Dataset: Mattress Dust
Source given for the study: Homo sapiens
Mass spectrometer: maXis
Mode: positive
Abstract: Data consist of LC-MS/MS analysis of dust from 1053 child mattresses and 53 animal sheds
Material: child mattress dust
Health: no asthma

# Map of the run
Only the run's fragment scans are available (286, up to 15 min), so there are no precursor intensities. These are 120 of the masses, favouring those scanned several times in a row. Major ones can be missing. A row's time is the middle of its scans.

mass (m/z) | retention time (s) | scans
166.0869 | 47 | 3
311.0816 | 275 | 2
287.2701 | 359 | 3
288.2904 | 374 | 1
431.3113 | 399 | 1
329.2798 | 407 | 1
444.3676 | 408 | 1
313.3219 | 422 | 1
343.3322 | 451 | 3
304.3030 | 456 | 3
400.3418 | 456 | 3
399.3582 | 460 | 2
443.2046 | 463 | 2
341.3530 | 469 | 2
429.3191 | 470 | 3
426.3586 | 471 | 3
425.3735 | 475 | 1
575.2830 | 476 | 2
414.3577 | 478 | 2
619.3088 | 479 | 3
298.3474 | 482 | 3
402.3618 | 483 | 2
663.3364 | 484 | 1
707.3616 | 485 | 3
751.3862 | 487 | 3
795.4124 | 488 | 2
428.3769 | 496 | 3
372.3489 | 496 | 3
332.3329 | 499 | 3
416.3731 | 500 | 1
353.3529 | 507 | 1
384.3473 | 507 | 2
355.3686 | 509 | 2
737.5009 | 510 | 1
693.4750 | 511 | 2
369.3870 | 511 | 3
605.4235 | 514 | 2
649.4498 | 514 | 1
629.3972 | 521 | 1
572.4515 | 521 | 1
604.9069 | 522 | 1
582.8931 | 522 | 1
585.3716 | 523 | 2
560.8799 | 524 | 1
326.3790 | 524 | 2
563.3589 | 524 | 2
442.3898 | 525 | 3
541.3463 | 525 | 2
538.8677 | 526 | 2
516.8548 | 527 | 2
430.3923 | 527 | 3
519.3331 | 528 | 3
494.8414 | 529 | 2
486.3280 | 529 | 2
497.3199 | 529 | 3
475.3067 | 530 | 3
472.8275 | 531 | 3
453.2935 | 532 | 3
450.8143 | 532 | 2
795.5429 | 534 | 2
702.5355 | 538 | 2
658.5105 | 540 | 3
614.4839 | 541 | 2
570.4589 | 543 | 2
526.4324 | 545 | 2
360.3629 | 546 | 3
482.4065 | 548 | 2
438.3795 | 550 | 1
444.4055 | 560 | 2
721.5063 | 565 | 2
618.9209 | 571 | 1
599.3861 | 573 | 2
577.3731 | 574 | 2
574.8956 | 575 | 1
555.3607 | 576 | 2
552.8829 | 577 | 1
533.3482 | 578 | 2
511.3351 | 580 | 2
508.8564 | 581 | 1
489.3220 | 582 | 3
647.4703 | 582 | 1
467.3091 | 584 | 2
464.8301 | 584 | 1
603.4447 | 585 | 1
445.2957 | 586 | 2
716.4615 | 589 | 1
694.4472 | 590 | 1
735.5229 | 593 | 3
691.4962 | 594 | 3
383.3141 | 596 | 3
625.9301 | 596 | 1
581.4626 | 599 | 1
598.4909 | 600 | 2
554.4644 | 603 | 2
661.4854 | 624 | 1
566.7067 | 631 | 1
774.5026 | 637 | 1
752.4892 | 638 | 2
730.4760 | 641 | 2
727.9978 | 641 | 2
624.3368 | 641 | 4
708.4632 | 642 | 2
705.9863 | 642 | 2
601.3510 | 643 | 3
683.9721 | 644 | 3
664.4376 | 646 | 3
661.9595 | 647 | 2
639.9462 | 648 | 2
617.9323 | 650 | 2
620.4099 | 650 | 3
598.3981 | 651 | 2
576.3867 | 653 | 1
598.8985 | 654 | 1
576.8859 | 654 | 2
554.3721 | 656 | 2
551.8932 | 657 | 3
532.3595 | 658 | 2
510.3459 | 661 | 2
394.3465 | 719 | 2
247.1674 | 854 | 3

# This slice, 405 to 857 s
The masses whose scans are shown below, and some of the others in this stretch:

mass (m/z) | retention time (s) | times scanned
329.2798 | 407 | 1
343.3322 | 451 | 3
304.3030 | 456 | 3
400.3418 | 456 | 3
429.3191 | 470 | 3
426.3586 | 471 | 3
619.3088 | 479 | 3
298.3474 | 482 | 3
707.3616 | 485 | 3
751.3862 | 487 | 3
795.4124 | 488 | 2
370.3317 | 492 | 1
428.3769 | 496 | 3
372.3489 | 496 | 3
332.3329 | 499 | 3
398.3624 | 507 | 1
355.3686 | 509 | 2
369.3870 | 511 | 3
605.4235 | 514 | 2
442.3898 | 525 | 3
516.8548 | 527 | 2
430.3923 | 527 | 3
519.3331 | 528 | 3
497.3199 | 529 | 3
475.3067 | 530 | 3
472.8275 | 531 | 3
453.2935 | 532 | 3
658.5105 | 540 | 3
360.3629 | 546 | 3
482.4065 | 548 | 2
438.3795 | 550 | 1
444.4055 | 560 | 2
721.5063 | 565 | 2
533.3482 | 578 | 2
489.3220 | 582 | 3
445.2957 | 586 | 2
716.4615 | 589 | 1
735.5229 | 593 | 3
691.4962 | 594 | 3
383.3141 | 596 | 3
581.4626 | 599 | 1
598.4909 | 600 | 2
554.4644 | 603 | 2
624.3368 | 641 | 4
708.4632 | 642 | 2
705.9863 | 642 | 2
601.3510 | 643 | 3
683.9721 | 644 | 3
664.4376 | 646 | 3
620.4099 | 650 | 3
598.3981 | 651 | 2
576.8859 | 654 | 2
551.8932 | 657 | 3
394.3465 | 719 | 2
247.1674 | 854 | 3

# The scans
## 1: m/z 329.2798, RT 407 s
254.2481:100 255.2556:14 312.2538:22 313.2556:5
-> C18H37N2O3+; most likely C18H36N2O3 as [M+H]+. No structure assigned. Likely class: Carboxylic acids and derivatives.
Annotated peaks:
  312.2538 C18H34NO3+ loss of NH3
  254.2481 C16H32NO+ loss of C2H5NO2
Chance of each structure for C18H36N2O3 [M+H]+:
  37% 2-[2-(tetradecanoylamino)ethylamino]acetic acid, CCCCCCCCCCCCCC(=O)NCCNCC(=O)O
  63% something else

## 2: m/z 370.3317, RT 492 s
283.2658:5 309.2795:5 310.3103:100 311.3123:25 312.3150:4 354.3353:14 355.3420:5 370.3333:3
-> C22H44NO3+; most likely C22H43NO3 as [M+H]+. No structure assigned.
Annotated peaks:
  370.3333 C22H44NO3+ (precursor)
  310.3103 C20H40NO+ loss of C2H4O2
  309.2795 C20H37O2+ loss of C2H7NO
  283.2658 C18H35O2+ loss of C4H9NO

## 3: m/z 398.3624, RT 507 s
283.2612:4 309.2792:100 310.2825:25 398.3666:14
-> Composition C24H48NO3+; not identified further.
Annotated peaks:
  398.3666 C24H48NO3+ (precursor)
  309.2792 C20H37O2+ loss of C4H11NO
  283.2612 C18H35O2+ loss of C6H13NO

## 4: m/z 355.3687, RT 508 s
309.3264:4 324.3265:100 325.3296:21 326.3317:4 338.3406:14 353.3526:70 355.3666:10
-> C22H47N2O+; most likely C22H46N2O as [M+H]+. No structure assigned.
Annotated peaks:
  355.3666 C22H47N2O+ (precursor)
  338.3406 C22H44NO+ loss of NH3
  324.3265 C21H42NO+ loss of CH5N
Chance of each structure for C22H46N2O [M+H]+:
  13% N-[3-(methylamino)propyl]octadecanamide, CCCCCCCCCCCCCCCCCC(=O)NCCCNC
  3% CCCCCCCCCCCCCCCCCC(=O)N(C)CCCN (in silico)
  84% something else

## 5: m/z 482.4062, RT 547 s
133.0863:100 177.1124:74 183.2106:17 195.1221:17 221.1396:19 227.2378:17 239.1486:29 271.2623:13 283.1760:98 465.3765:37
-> C25H56NO7+; most likely C25H52O7 as [M+NH4]+. No structure assigned.
Annotated peaks:
  465.3765 C25H53O7+ loss of NH3
  283.1760 C12H27O7+ loss of C13H29N
  239.1486 C10H23O6+
  227.2378 C15H31O+
  195.1221 C8H19O5+
  183.2106 C13H27+
Chance of each structure for C25H52O7 [M+NH4]+:
  24% CCCCCCCCCCCCCOCCOCCOCCOCCOCCOCCO
  8% CCCCCCCCCCCC(C)OCCOCCOCCOCCOCCOCCO (in silico)
  68% something else

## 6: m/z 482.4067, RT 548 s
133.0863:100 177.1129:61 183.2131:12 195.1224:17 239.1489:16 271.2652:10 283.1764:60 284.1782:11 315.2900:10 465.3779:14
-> C25H56NO7+; most likely C25H52O7 as [M+NH4]+. No structure assigned.
Annotated peaks:
  465.3779 C25H53O7+ loss of NH3
  283.1764 C12H27O7+ loss of C13H29N
  239.1489 C10H23O6+
  195.1224 C8H19O5+
Chance of each structure for C25H52O7 [M+NH4]+:
  24% CCCCCCCCCCCCCOCCOCCOCCOCCOCCOCCO
  8% CCCCCCCCCCCC(C)OCCOCCOCCOCCOCCOCCO (in silico)
  68% something else

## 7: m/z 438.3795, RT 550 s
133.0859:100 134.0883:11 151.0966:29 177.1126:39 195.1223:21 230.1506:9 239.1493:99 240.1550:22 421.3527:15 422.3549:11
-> C23H52NO6+; most likely C23H48O6 as [M+NH4]+. No structure assigned.
Annotated peaks:
  421.3527 C23H49O6+ loss of NH3
  239.1493 C10H23O6+ loss of C13H29N
  195.1223 C8H19O5+
  151.0966 C6H15O4+
Chance of each structure for C23H48O6 [M+NH4]+:
  21% 2-[2-[2-[2-(2-tridecoxyethoxy)ethoxy]ethoxy]ethoxy]ethanol, CCCCCCCCCCCCCOCCOCCOCCOCCOCCO
  79% something else

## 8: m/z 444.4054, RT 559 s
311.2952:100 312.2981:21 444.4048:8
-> Tentative composition C26H54NO4+.
Annotated peaks:
  444.4048 C26H54NO4+ (precursor)
  311.2952 C20H39O2+ loss of C6H15NO2
Chance of each structure for C26H54NO4 [M]+:
  11% CCCCCCCCCCCCCCCCCC(=O)OCC[N+](C)(C)CCOCCO (in silico)
  89% something else

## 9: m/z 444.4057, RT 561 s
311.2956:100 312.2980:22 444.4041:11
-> Tentative composition C26H54NO4+.
Annotated peaks:
  444.4041 C26H54NO4+ (precursor)
  311.2956 C20H39O2+ loss of C6H15NO2
Chance of each structure for C26H54NO4 [M]+:
  11% CCCCCCCCCCCCCCCCCC(=O)OCC[N+](C)(C)CCOCCO (in silico)
  89% something else

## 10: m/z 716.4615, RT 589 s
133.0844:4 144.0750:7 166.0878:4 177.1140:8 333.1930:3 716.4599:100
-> Tentative composition C34H70NO12S+. This scan alone may not settle the call.

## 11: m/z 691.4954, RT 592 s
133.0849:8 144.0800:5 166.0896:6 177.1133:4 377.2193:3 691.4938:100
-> C35H72NaO11+; most likely C35H72O11 as [M+Na]+. No structure assigned. This scan alone may not settle the call.
Chance of each structure for C35H72O11 [M+Na]+:
  32% CCCCCCCCCCCCCCCOCCOCCOCCOCCOCCOCCOCCOCCOCCOCCO
  6% CCCCCCCCCCCCCOCCOCCOCCOCCOCCOCCOCCOCCOCCOCCOCC
  3% CCCCCCCCCCCCOCC(C)OCC(C)OCC(C)OCCOCCOCCOCCOCCOCCOCCO
  59% something else

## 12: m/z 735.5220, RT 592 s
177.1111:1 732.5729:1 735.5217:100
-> Composition C37H76NaO12+; not identified further. This ion alone may not settle the call.

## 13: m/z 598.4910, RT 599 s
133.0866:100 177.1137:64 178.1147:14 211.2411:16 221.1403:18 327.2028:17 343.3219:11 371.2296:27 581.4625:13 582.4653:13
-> Tentatively CCCCCCCCCCCCCCCOCCOCCOCCOCCOCCOCCOCCOCCO or a related isomer (C31H64O9, [M+NH4]+). Likely class: Organooxygen compounds.
Annotated peaks:
  581.4625 C31H65O9+ loss of NH3
  371.2296 C16H35O9+
  327.2028 C14H31O8+
  211.2411 C15H31+
Chance of each structure for C31H64O9 [M+NH4]+:
  41% CCCCCCCCCCCCCCCOCCOCCOCCOCCOCCOCCOCCOCCO
  59% something else

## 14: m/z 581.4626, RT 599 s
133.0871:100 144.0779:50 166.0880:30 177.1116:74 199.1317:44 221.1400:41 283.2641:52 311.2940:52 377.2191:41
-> Comes out with scan 13, and together they fit one molecule, C31H64O9, as [M+NH4]+ there and [M+H]+ here. So this ion is probably C31H65O9+.
Annotated peaks:
  311.2940 C20H39O2+
  283.2641 C18H35O2+
  199.1317 C11H19O3+
Chance of each structure for C31H64O9 [M+H]+:
  35% CCCCCCCCCCCCCCCOCCOCCOCCOCCOCCOCCOCCOCCO
  65% something else

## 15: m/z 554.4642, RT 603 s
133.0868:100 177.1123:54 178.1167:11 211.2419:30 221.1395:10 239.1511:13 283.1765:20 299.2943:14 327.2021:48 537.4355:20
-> Tentatively CCCCCCCCCCCCCCCOCCOCCOCCOCCOCCOCCOCCO or a related isomer (C29H60O8, [M+NH4]+).
Annotated peaks:
  537.4355 C29H61O8+ loss of NH3
  327.2021 C14H31O8+
  299.2943 C19H39O2+
  283.1765 C12H27O7+
  211.2419 C15H31+

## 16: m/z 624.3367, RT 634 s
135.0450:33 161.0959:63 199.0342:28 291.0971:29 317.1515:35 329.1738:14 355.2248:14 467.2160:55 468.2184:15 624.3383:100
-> Formula candidates: C32H50NO11+ 0.12.

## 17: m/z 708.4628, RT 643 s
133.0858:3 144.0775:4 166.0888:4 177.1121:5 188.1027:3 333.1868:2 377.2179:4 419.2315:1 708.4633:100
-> Formula candidates: C39H67NO8P+ 0.09.

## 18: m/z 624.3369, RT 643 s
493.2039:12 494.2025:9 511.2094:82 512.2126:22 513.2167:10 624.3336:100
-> Formula candidates: C32H50NO11+ 0.15.

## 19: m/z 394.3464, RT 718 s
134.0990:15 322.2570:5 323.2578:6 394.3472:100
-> Composition C28H44N+; not identified further. This scan alone may not settle the call.

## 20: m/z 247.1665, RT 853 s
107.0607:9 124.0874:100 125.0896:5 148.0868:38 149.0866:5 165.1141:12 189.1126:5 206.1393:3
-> Tentative composition C12H19N6+.
Annotated peaks:
  189.1126 C10H13N4+ loss of C2H6N2
  165.1141 C8H13N4+ loss of C4H6N2
  148.0868 C8H10N3+ loss of C4H9N3
  124.0874 C6H10N3+ loss of C6H9N3
  107.0607 C6H7N2+ loss of C6H12N4

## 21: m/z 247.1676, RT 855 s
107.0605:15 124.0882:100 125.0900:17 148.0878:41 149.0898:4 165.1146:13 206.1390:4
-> Tentative composition C12H19N6+.
Annotated peaks:
  165.1146 C8H13N4+ loss of C4H6N2
  148.0878 C8H10N3+ loss of C4H9N3
  124.0882 C6H10N3+ loss of C6H9N3
  107.0605 C6H7N2+ loss of C6H12N4

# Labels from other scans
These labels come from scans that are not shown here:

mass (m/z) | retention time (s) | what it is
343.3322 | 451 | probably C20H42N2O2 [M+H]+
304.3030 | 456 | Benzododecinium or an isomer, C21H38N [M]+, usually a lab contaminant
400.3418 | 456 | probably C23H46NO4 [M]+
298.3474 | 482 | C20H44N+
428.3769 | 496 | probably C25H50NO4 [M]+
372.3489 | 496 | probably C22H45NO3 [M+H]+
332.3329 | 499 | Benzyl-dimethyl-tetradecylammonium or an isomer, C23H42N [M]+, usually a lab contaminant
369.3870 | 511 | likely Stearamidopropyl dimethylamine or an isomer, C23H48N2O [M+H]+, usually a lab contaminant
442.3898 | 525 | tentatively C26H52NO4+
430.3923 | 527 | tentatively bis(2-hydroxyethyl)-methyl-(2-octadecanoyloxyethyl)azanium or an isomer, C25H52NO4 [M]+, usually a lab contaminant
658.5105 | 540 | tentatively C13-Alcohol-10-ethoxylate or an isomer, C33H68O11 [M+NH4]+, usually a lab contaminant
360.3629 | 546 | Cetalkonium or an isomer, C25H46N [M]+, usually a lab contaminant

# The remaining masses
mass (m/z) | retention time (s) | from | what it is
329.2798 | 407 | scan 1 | probably C18H36N2O3 [M+H]+
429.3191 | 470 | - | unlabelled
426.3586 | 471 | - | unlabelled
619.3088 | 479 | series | likely an ethoxylated polymer, one of a series with steps of C2H4O
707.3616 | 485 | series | likely an ethoxylated polymer, one of a series with steps of C2H4O
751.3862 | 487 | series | likely an ethoxylated polymer, one of a series with steps of C2H4O
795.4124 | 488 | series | likely an ethoxylated polymer, one of a series with steps of C2H4O
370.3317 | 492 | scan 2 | probably C22H43NO3 [M+H]+
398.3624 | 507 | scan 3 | C24H48NO3+
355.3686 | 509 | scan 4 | probably C22H46N2O [M+H]+
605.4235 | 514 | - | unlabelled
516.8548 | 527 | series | likely an ethoxylated polymer, one of a series with steps of C2H4O
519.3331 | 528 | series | likely an ethoxylated polymer, one of a series with steps of C2H4O
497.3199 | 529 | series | likely an ethoxylated polymer, one of a series with steps of C2H4O
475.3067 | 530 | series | likely an ethoxylated polymer, one of a series with steps of C2H4O
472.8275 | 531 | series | likely an ethoxylated polymer, one of a series with steps of C2H4O
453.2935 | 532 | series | likely an ethoxylated polymer, one of a series with steps of C2H4O
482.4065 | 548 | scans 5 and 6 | probably C25H52O7 [M+NH4]+, in a PEG-type series, so probably a contaminant
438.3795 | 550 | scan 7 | probably C23H48O6 [M+NH4]+, in a PEG-type series, so probably a contaminant
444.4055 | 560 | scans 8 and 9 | tentatively C26H54NO4+
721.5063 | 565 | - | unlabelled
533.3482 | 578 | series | likely an ethoxylated polymer, one of a series with steps of C2H4O
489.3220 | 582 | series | likely an ethoxylated polymer, one of a series with steps of C2H4O
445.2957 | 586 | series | likely an ethoxylated polymer, one of a series with steps of C2H4O
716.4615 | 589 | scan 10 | tentatively C34H70NO12S+
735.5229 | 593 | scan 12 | probably C37H76NaO12+
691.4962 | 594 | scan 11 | probably C35H72O11 [M+Na]+
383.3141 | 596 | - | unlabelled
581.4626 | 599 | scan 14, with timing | probably [M+H]+ of the molecule that gives 598.4909 (tentatively CCCCCCCCCCCCCCCOCCOCCOCCOCCOCCOCCOCCOCCO or an isomer), usually a lab contaminant
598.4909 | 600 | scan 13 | tentatively CCCCCCCCCCCCCCCOCCOCCOCCOCCOCCOCCOCCOCCO or an isomer, C31H64O9 [M+NH4]+, usually a lab contaminant
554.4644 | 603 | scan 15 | tentatively CCCCCCCCCCCCCCCOCCOCCOCCOCCOCCOCCOCCO or an isomer, C29H60O8 [M+NH4]+, usually a lab contaminant
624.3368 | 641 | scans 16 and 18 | unlabelled
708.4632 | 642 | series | likely an ethoxylated polymer, one of a series with steps of C2H4O
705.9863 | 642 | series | likely an ethoxylated polymer, one of a series with steps of C2H4O
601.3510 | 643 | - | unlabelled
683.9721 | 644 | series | likely an ethoxylated polymer, one of a series with steps of C2H4O
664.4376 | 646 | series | likely an ethoxylated polymer, one of a series with steps of C2H4O
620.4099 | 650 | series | likely an ethoxylated polymer, one of a series with steps of C2H4O
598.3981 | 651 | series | likely an ethoxylated polymer, one of a series with steps of C2H4O
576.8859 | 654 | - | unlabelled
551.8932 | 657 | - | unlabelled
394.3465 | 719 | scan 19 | probably C28H44N+
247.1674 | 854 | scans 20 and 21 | tentatively C12H19N6+

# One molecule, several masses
- At 600 s, 2 masses probably come from one molecule, tentatively CCCCCCCCCCCCCCCOCCOCCOCCOCCOCCOCCOCCOCCO or an isomer (C31H64O9), usually a lab contaminant: 598.4909 [M+NH4]+ and 581.4626 [M+H]+.